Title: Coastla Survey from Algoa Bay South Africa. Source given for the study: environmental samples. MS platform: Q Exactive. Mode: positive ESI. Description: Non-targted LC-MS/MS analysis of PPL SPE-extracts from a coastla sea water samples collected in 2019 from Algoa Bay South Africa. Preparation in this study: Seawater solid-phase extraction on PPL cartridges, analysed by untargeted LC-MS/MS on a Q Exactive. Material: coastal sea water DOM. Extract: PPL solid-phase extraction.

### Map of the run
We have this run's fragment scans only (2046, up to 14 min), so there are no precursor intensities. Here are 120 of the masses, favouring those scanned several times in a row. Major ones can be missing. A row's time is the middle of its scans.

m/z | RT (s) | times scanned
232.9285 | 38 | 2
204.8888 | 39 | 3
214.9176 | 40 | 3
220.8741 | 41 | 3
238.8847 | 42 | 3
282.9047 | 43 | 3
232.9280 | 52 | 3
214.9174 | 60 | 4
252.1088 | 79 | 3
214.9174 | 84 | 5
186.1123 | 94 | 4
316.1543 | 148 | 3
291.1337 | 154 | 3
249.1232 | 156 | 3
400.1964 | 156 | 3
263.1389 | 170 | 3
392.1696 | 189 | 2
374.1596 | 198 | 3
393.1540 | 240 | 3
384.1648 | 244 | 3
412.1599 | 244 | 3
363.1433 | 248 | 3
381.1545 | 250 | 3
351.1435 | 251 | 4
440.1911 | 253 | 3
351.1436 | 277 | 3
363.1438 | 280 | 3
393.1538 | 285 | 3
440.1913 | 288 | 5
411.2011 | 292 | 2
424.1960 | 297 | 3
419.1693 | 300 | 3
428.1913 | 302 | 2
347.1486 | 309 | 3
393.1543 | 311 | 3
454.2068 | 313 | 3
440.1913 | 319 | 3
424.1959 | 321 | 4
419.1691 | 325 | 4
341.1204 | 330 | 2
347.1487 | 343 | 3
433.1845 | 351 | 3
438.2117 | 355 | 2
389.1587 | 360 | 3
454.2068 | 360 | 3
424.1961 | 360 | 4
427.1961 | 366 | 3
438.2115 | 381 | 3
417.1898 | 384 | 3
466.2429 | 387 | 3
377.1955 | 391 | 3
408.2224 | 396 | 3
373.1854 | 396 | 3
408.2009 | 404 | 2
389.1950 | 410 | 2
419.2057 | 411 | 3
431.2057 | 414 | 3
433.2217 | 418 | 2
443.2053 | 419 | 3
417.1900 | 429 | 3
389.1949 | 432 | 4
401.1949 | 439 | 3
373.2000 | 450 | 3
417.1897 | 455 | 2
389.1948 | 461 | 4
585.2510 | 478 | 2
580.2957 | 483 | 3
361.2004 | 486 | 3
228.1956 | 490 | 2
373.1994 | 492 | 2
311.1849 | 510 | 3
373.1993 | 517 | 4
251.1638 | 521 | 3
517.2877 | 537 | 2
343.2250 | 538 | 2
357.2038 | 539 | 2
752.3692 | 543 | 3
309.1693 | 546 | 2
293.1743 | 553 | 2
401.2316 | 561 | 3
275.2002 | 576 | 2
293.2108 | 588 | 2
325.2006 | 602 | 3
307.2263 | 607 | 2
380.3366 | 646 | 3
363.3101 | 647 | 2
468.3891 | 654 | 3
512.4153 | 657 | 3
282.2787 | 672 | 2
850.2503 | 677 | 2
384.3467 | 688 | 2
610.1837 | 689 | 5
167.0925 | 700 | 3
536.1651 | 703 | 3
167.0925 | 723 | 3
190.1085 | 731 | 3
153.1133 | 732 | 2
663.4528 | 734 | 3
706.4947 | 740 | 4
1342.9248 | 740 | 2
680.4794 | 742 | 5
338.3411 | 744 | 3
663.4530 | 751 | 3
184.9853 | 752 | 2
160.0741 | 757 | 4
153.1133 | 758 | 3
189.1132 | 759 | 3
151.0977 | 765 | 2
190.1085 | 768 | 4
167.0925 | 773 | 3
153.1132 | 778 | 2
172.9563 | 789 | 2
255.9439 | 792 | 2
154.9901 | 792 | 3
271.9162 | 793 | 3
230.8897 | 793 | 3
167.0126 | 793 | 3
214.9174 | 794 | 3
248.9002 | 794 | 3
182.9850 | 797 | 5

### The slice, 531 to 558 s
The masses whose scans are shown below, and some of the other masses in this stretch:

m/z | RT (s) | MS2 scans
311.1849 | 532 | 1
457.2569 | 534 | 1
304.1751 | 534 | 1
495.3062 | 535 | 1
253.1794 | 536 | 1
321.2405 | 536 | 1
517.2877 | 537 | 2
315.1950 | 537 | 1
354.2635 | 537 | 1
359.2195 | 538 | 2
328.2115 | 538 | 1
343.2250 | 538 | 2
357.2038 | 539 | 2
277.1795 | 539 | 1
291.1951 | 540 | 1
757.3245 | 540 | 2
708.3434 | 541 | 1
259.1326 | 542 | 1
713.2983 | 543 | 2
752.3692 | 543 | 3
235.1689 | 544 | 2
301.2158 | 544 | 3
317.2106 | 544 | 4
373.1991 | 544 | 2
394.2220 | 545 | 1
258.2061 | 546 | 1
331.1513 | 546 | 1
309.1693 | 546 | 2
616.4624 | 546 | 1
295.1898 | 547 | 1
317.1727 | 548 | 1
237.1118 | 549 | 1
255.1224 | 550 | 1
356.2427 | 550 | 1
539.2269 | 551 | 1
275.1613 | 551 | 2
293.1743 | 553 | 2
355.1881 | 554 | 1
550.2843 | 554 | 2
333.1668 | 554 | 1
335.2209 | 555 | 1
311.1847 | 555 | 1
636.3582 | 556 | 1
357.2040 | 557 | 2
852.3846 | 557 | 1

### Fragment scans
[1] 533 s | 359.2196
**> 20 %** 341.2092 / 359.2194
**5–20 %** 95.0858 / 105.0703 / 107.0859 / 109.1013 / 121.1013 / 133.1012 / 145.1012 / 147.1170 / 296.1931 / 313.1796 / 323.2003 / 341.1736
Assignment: Ion formula probably C20H32NaO4+. A better scan would help confirm this. Confidence 0.82.
Fragment ions:
  359.2194 precursor
  341.2092 C20H30NaO3+
  147.1170 C11H15+
  145.1012 C11H13+
  133.1012 C10H13+
  121.1013 C9H13+
  109.1013 C8H13+
  107.0859 C8H11+
  105.0703 C8H9+
  95.0858 C7H11+
Structure candidates for C20H32O4 [M+Na]+, most likely first:
  Prostaglandin A1, CCCCCC(O)C=CC1C=CC(=O)C1CCCCCCC(=O)O 18%
  PGB1, CCCCCC(O)C=CC1=C(CCCCCCC(=O)O)C(=O)CC1 12%
  something else 70%

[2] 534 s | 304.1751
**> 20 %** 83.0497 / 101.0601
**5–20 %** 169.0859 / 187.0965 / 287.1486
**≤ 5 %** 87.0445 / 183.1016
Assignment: The ion is C14H26NO6+. Confidence 1.00.
Fragment ions:
  287.1486 C14H23O6+
  187.0965 C9H15O4+
  183.1016 C10H15O3+
  169.0859 C9H13O3+
  101.0601 C5H9O2+
  87.0445 C4H7O2+
  83.0497 C5H7O+

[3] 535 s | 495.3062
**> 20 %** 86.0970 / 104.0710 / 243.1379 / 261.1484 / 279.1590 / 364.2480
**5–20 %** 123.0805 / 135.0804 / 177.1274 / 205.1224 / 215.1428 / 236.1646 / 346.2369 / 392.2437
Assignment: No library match. Formula candidates: C26H43N2O7+ 0.69. If C26H43N2O7+: fragment formulas: 392.2437 C22H34NO5+, 364.2480 C21H34NO4+, 279.1590 C16H23O4+, 261.1484 C16H21O3+, 243.1379 C16H19O2+, 236.1646 C14H22NO2+, 215.1428 C15H19O+, 205.1224 C13H17O2+, 177.1274 C12H17O+, 123.0805 C8H11O+, 104.0710 C4H10NO2+, 86.0970 C5H12N+.

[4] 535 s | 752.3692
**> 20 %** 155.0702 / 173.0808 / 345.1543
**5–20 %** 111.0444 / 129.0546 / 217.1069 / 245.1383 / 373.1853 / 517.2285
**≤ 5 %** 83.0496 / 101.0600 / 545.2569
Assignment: Ion C34H58NO17+, likely [M+NH4]+ of C34H54O17; structure open. Confidence 0.86. Class: Carboxylic acids and derivatives.
Fragment ions:
  517.2285 C24H37O12+
  373.1853 C18H29O8+
  345.1543 C16H25O8+
  245.1383 C12H21O5+
  217.1069 C10H17O5+
  173.0808 C8H13O4+
  155.0702 C8H11O3+
  129.0546 C6H9O3+
  111.0444 C6H7O2+
  101.0600 C5H9O2+
  83.0496 C5H7O+

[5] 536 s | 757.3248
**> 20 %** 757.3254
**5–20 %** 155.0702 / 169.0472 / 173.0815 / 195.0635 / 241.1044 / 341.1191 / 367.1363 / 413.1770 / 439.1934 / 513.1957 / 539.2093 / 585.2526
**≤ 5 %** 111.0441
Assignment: Elutes with scan 4, and the two masses fit one molecule, C34H54O17, as [M+NH4]+ there and [M+Na]+ here. So this ion is probably C34H54NaO17+.
Fragment ions:
  757.3254 precursor
  585.2526 C26H42NaO13+
  539.2093 C24H36NaO12+
  513.1957 C22H34NaO12+
  439.1934 C20H32NaO9+
  367.1363 C16H24NaO8+
  241.1044 C10H18NaO5+
  195.0635 C8H12NaO4+
  173.0815 C8H13O4+
  169.0472 C6H10NaO4+
  155.0702 C8H11O3+
  111.0441 C6H7O2+

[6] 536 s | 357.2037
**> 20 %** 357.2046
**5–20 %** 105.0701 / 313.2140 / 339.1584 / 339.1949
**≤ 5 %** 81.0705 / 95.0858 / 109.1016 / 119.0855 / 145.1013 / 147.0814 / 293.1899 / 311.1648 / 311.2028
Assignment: Ion formula probably C20H30NaO4+. Confidence 0.69.
Fragment ions:
  357.2046 precursor
  313.2140 C19H30NaO2+
  147.0814 C10H11O+
  145.1013 C11H13+
  119.0855 C9H11+
  109.1016 C8H13+
  105.0701 C8H9+
  95.0858 C7H11+
  81.0705 C6H9+

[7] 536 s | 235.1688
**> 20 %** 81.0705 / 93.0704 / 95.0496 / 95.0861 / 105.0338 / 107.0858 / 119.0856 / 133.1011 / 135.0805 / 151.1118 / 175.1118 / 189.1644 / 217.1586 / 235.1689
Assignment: The ion is C15H23O2+. Confidence 1.00.
Fragment ions:
  235.1689 precursor
  217.1586 C15H21O+
  189.1644 C14H21+
  175.1118 C12H15O+
  151.1118 C10H15O+
  133.1011 C10H13+
  119.0856 C9H11+
  107.0858 C8H11+
  105.0338 C7H5O+
  95.0861 C7H11+
  95.0496 C6H7O+
  93.0704 C7H9+
  81.0705 C6H9+

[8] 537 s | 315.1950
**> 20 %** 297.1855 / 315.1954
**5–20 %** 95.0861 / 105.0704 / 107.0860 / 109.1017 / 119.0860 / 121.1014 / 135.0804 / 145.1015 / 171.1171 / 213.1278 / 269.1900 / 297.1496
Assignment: Level 3: related to the [M+H-2H2O]+ ion of 7-hydroxy-10-(hydroxymethyl)-4,8,11,15-tetramethylbicyclo[11.2.0]pentadeca-4,8,14-trien-6-one, CC1=CC(=O)C(O)C(C)=CC(CO)C(C)CC2C=C(C)C2CC1, with +O2 (+31.9898 Da). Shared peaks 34, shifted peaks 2. Ion formula C20H27O3+. Treat the relationship as a lead only.
Fragment ions:
  315.1954 precursor
  297.1855 C20H25O2+
  213.1278 C15H17O+
  171.1171 C13H15+
  145.1015 C11H13+
  121.1014 C9H13+
  119.0860 C9H11+
  109.1017 C8H13+
  107.0860 C8H11+
  105.0704 C8H9+
  95.0861 C7H11+

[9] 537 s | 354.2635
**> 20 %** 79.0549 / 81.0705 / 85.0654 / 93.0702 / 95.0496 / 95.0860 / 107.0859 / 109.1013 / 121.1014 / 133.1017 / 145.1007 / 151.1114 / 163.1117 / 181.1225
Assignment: The ion is C20H36NO4+. Confidence 1.00.
Fragment ions:
  181.1225 C11H17O2+
  163.1117 C11H15O+
  151.1114 C10H15O+
  145.1007 C11H13+
  133.1017 C10H13+
  121.1014 C9H13+
  109.1013 C8H13+
  107.0859 C8H11+
  95.0860 C7H11+
  95.0496 C6H7O+
  93.0702 C7H9+
  85.0654 C5H9O+
  81.0705 C6H9+
  79.0549 C6H7+

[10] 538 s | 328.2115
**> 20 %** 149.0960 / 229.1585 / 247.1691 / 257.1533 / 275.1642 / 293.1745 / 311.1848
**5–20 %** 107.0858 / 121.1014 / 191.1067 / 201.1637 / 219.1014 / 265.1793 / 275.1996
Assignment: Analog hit: Isolactarorufin | CC1(C)CC2C(C1)C(C)(O)C13CC1(COC3=O)C2O | [M+NH4]+ | delta +44.0262 | +C2H4O. 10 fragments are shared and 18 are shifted. Ion C17H30NO5+, neutral C17H26O5. The formula is firmer than the structure.
Fragment ions:
  293.1745 C17H25O4+
  275.1642 C17H23O3+
  257.1533 C17H21O2+
  247.1691 C16H23O2+
  229.1585 C16H21O+
  149.0960 C10H13O+
  121.1014 C9H13+
  107.0858 C8H11+

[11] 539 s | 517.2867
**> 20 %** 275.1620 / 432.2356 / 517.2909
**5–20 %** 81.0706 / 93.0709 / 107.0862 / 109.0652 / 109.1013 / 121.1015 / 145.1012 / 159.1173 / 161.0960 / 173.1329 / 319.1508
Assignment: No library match. No confident formula. Small ions: 173.1329 C13H17+, 161.0960 C11H13O+, 159.1173 C12H15+, 145.1012 C11H13+, 121.1015 C9H13+, 109.1013 C8H13+, 109.0652 C7H9O+, 107.0862 C8H11+.

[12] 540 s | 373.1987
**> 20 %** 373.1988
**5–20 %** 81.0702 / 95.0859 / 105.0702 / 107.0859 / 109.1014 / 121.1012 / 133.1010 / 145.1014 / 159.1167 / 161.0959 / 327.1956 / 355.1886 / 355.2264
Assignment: Ion formula probably C20H30NaO5+. Confidence 0.69.
Fragment ions:
  373.1988 precursor
  355.1886 C20H28NaO4+
  161.0959 C11H13O+
  159.1167 C12H15+
  145.1014 C11H13+
  133.1010 C10H13+
  121.1012 C9H13+
  109.1014 C8H13+
  107.0859 C8H11+
  105.0702 C8H9+
  95.0859 C7H11+
  81.0702 C6H9+

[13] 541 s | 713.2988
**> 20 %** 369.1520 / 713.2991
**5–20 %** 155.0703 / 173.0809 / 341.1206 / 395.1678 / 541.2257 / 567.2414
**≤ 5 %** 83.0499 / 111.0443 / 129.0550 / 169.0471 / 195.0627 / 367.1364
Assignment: Ion C32H50NaO16+, likely [M+Na]+ of C32H50O16; structure open. Another ion of the same compound would help confirm this. Confidence 0.91.
Fragment ions:
  713.2991 precursor
  567.2414 C26H40NaO12+
  541.2257 C24H38NaO12+
  395.1678 C18H28NaO8+
  369.1520 C16H26NaO8+
  367.1364 C16H24NaO8+
  341.1206 C14H22NaO8+
  195.0627 C8H12NaO4+
  173.0809 C8H13O4+
  169.0471 C6H10NaO4+
  155.0703 C8H11O3+
  129.0550 C6H9O3+
  111.0443 C6H7O2+
  83.0499 C5H7O+

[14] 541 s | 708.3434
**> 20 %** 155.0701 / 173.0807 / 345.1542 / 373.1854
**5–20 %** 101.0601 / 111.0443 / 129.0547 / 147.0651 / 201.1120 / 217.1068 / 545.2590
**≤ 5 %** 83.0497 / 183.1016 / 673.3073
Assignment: Elutes with scan 13, and together they fit one molecule, C32H50O16, as [M+Na]+ there and [M+NH4]+ here. The ion is then C32H54NO16+.
Fragment ions:
  545.2590 C26H41O12+
  373.1854 C18H29O8+
  345.1542 C16H25O8+
  217.1068 C10H17O5+
  201.1120 C10H17O4+
  173.0807 C8H13O4+
  155.0701 C8H11O3+
  147.0651 C6H11O4+
  129.0547 C6H9O3+
  111.0443 C6H7O2+
  101.0601 C5H9O2+
  83.0497 C5H7O+

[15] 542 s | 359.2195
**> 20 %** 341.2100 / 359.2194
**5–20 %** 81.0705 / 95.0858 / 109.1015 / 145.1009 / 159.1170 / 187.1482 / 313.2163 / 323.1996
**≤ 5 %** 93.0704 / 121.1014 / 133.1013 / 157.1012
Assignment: Ion formula probably C20H32NaO4+. A better scan would help confirm this. Confidence 0.74.
Fragment ions:
  359.2194 precursor
  341.2100 C20H30NaO3+
  187.1482 C14H19+
  159.1170 C12H15+
  157.1012 C12H13+
  145.1009 C11H13+
  133.1013 C10H13+
  121.1014 C9H13+
  109.1015 C8H13+
  95.0858 C7H11+
  93.0704 C7H9+
  81.0705 C6H9+
Structure candidates for C20H32O4 [M+Na]+, most likely first:
  Prostaglandin A1, CCCCCC(O)C=CC1C=CC(=O)C1CCCCCCC(=O)O 16%
  PGB1, CCCCCC(O)C=CC1=C(CCCCCCC(=O)O)C(=O)CC1 10%
  something else 74%

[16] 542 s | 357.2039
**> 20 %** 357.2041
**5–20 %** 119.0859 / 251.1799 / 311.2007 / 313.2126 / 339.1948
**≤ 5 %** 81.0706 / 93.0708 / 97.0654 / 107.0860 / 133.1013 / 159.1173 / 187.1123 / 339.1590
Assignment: Ion C20H30NaO4+, likely [M+Na]+ of C20H30O4; structure open. A better scan would help confirm this. Confidence 0.77.
Fragment ions:
  357.2041 precursor
  251.1799 C19H23+
  187.1123 C13H15O+
  159.1173 C12H15+
  133.1013 C10H13+
  119.0859 C9H11+
  107.0860 C8H11+
  97.0654 C6H9O+
  93.0708 C7H9+
  81.0706 C6H9+

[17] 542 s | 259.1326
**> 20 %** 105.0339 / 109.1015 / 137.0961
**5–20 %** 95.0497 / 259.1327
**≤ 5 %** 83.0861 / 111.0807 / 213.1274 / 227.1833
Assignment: The ion is C16H19O3+. Confidence 1.00.
Fragment ions:
  259.1327 precursor
  137.0961 C9H13O+
  109.1015 C8H13+
  105.0339 C7H5O+
  95.0497 C6H7O+
  83.0861 C6H11+

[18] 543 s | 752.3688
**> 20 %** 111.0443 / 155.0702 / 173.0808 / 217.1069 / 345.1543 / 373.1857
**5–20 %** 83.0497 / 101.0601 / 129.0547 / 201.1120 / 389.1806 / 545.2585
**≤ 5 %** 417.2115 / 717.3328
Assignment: Ion C34H58NO17+, likely [M+NH4]+ of C34H54O17; structure open. Confidence 0.86.
Fragment ions:
  717.3328 C34H53O16+
  417.2115 C20H33O9+
  389.1806 C18H29O9+
  373.1857 C18H29O8+
  345.1543 C16H25O8+
  217.1069 C10H17O5+
  201.1120 C10H17O4+
  173.0808 C8H13O4+
  155.0702 C8H11O3+
  129.0547 C6H9O3+
  111.0443 C6H7O2+
  101.0601 C5H9O2+
  83.0497 C5H7O+

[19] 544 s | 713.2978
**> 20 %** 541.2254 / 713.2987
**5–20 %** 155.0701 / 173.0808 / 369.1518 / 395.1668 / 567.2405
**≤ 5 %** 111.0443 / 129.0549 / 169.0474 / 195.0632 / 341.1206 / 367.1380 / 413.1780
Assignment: Ion C32H50NaO16+, likely [M+Na]+ of C32H50O16; structure open. Another ion of the same compound would help confirm this. Confidence 0.88.
Fragment ions:
  713.2987 precursor
  541.2254 C24H38NaO12+
  413.1780 C18H30NaO9+
  369.1518 C16H26NaO8+
  367.1380 C16H24NaO8+
  341.1206 C14H22NaO8+
  195.0632 C8H12NaO4+
  173.0808 C8H13O4+
  169.0474 C6H10NaO4+
  155.0701 C8H11O3+
  129.0549 C6H9O3+
  111.0443 C6H7O2+

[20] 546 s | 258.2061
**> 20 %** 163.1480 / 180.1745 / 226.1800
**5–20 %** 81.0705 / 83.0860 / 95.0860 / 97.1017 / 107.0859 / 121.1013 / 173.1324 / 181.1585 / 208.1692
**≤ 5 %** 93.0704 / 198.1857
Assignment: The ion is C14H28NO3+. Confidence 1.00.
Fragment ions:
  226.1800 C13H24NO2+
  208.1692 C13H22NO+
  198.1857 C12H24NO+
  181.1585 C12H21O+
  180.1745 C12H22N+
  173.1324 C13H17+
  163.1480 C12H19+
  121.1013 C9H13+
  107.0859 C8H11+
  97.1017 C7H13+
  95.0860 C7H11+
  93.0704 C7H9+
  83.0860 C6H11+
  81.0705 C6H9+

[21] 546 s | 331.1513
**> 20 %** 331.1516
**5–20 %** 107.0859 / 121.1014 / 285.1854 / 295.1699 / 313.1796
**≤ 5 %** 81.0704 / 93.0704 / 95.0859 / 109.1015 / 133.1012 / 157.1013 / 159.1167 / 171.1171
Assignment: Ion C17H24NaO5+, likely [M+Na]+ of C17H24O5; structure open. A better scan would help confirm this. Confidence 0.77.
Fragment ions:
  331.1516 precursor
  171.1171 C13H15+
  159.1167 C12H15+
  157.1013 C12H13+
  133.1012 C10H13+
  121.1014 C9H13+
  109.1015 C8H13+
  107.0859 C8H11+
  95.0859 C7H11+
  93.0704 C7H9+
  81.0704 C6H9+

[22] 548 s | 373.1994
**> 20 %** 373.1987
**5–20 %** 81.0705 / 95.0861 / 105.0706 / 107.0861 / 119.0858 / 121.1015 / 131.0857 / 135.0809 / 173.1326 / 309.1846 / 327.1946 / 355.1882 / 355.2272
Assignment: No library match. No confident formula. Neutral losses: CH2O2 to 327.1946, CH2O2 + H2O to 309.1846. Small ions: 173.1326 C13H17+, 131.0857 C10H11+, 121.1015 C9H13+, 119.0858 C9H11+, 107.0861 C8H11+, 95.0861 C7H11+, 81.0705 C6H9+.

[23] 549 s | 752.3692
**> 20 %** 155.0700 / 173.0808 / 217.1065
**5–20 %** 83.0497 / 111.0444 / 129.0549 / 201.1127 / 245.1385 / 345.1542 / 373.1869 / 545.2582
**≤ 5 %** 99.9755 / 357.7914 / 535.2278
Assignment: Ion C34H58NO17+, likely [M+NH4]+ of C34H54O17; structure open. Confidence 0.85.
Fragment ions:
  373.1869 C18H29O8+
  345.1542 C16H25O8+
  245.1385 C12H21O5+
  201.1127 C10H17O4+
  173.0808 C8H13O4+
  155.0700 C8H11O3+
  129.0549 C6H9O3+
  111.0444 C6H7O2+
  83.0497 C5H7O+

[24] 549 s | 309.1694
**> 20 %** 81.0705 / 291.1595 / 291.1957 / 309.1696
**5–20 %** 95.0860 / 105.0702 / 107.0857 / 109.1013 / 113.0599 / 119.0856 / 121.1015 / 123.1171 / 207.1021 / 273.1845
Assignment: Comes out with scan 21, and the two masses fit one molecule, C17H24O5, as [M+Na]+ there and [M+H]+ here. The ion is then C17H25O5+.
Fragment ions:
  309.1696 precursor
  291.1595 C17H23O4+
  207.1021 C12H15O3+
  123.1171 C9H15+
  121.1015 C9H13+
  119.0856 C9H11+
  113.0599 C6H9O2+
  109.1013 C8H13+
  107.0857 C8H11+
  105.0702 C8H9+
  95.0860 C7H11+
  81.0705 C6H9+

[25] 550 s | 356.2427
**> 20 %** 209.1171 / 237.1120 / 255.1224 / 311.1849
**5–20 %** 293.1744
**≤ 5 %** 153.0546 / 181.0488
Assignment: Ion C19H34NO5+, likely [M+NH4]+ of C19H30O5; structure open.

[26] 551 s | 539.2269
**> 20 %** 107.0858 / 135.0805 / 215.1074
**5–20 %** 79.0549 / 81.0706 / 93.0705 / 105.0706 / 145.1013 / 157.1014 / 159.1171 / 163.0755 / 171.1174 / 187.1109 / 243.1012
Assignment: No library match. No confident formula. Small ions: 171.1174 C13H15+, 159.1171 C12H15+, 157.1014 C12H13+, 145.1013 C11H13+, 107.0858 C8H11+, 93.0705 C7H9+, 79.0549 C6H7+.

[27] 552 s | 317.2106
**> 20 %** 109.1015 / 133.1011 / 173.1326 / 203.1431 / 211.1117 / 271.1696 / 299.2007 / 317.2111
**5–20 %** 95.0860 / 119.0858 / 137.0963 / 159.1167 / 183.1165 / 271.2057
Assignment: The ion is C20H29O3+. Confidence 1.00.
Fragment ions:
  317.2111 precursor
  299.2007 C20H27O2+
  271.2057 C19H27O+
  271.1696 C18H23O2+
  203.1431 C14H19O+
  183.1165 C14H15+
  173.1326 C13H17+
  159.1167 C12H15+
  137.0963 C9H13O+
  133.1011 C10H13+
  119.0858 C9H11+
  109.1015 C8H13+
  95.0860 C7H11+

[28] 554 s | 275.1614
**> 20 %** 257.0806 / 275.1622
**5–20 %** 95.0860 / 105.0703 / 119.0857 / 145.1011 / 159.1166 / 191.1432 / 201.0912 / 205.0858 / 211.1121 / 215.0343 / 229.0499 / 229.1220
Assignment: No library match. No confident formula. Small ions: 119.0857 C9H11+, 105.0703 C8H9+, 95.0860 C7H11+.

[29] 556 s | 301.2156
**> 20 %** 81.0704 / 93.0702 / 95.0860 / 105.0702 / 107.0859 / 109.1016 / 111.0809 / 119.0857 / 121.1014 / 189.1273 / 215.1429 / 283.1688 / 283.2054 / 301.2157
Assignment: The ion is C20H29O2+. Confidence 1.00.
Fragment ions:
  301.2157 precursor
  283.2054 C20H27O+
  215.1429 C15H19O+
  189.1273 C13H17O+
  121.1014 C9H13+
  119.0857 C9H11+
  111.0809 C7H11O+
  109.1016 C8H13+
  107.0859 C8H11+
  105.0702 C8H9+
  95.0860 C7H11+
  93.0702 C7H9+
  81.0704 C6H9+

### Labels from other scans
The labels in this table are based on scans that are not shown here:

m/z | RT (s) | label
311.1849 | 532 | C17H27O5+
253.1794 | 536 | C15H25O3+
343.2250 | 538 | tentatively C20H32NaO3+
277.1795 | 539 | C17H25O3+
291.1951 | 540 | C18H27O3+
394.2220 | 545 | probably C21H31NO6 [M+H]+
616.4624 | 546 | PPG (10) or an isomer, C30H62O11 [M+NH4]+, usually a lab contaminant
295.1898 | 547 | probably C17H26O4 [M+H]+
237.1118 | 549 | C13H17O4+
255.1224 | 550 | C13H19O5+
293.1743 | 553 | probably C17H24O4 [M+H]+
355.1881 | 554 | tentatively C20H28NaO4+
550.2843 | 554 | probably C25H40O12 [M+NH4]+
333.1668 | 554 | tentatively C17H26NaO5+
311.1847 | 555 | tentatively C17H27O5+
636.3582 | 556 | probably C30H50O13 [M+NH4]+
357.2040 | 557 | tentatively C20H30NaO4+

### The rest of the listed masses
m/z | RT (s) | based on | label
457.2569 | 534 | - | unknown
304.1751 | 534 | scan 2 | C14H26NO6+
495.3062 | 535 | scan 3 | unknown
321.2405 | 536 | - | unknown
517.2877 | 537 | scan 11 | unknown
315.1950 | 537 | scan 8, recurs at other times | C20H27O3+ (perhaps background, or a peak's tail)
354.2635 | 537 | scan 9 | C20H36NO4+
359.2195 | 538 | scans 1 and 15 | tentatively C20H32NaO4+
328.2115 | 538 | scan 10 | probably C17H26O5 [M+NH4]+
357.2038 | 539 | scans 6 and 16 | probably C20H30O4 [M+Na]+
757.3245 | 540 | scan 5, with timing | probably [M+Na]+ of the molecule that gives 752.3692 (C34H54O17)
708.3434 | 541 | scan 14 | probably C32H50O16 [M+NH4]+
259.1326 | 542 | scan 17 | C16H19O3+
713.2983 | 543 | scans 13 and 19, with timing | probably [M+Na]+ of the molecule that gives 708.3434 (C32H50O16)
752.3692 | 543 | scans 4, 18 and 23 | probably C34H54O17 [M+NH4]+
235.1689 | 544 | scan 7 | C15H23O2+
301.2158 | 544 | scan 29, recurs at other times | C20H29O2+ (perhaps background, or a peak's tail)
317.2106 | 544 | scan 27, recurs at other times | C20H29O3+ (perhaps background, or a peak's tail)
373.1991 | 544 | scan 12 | tentatively C20H30NaO5+
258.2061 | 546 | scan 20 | C14H28NO3+
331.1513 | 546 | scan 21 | probably C17H24O5 [M+Na]+
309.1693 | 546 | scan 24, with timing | probably [M+H]+ of the molecule that gives 331.1513 (C17H24O5)
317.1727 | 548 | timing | probably [M+Na]+ of the molecule that gives 295.1898 (C17H26O4)
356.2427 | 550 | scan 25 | probably C19H30O5 [M+NH4]+
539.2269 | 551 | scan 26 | unknown
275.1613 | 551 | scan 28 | unknown
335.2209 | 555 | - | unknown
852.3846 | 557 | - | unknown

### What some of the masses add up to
- At 541 s, 2 masses probably come from one molecule, C32H50O16: 708.3434 [M+NH4]+ and 713.2983 [M+Na]+.
- At 543 s, 2 masses probably come from one molecule, C34H54O17: 752.3692 [M+NH4]+ and 757.3245 [M+Na]+.
- At 546 s, 2 masses probably come from one molecule, C17H24O5: 331.1513 [M+Na]+ and 309.1693 [M+H]+.
- At 547 s, 2 masses probably come from one molecule, C17H26O4: 295.1898 [M+H]+ and 317.1727 [M+Na]+.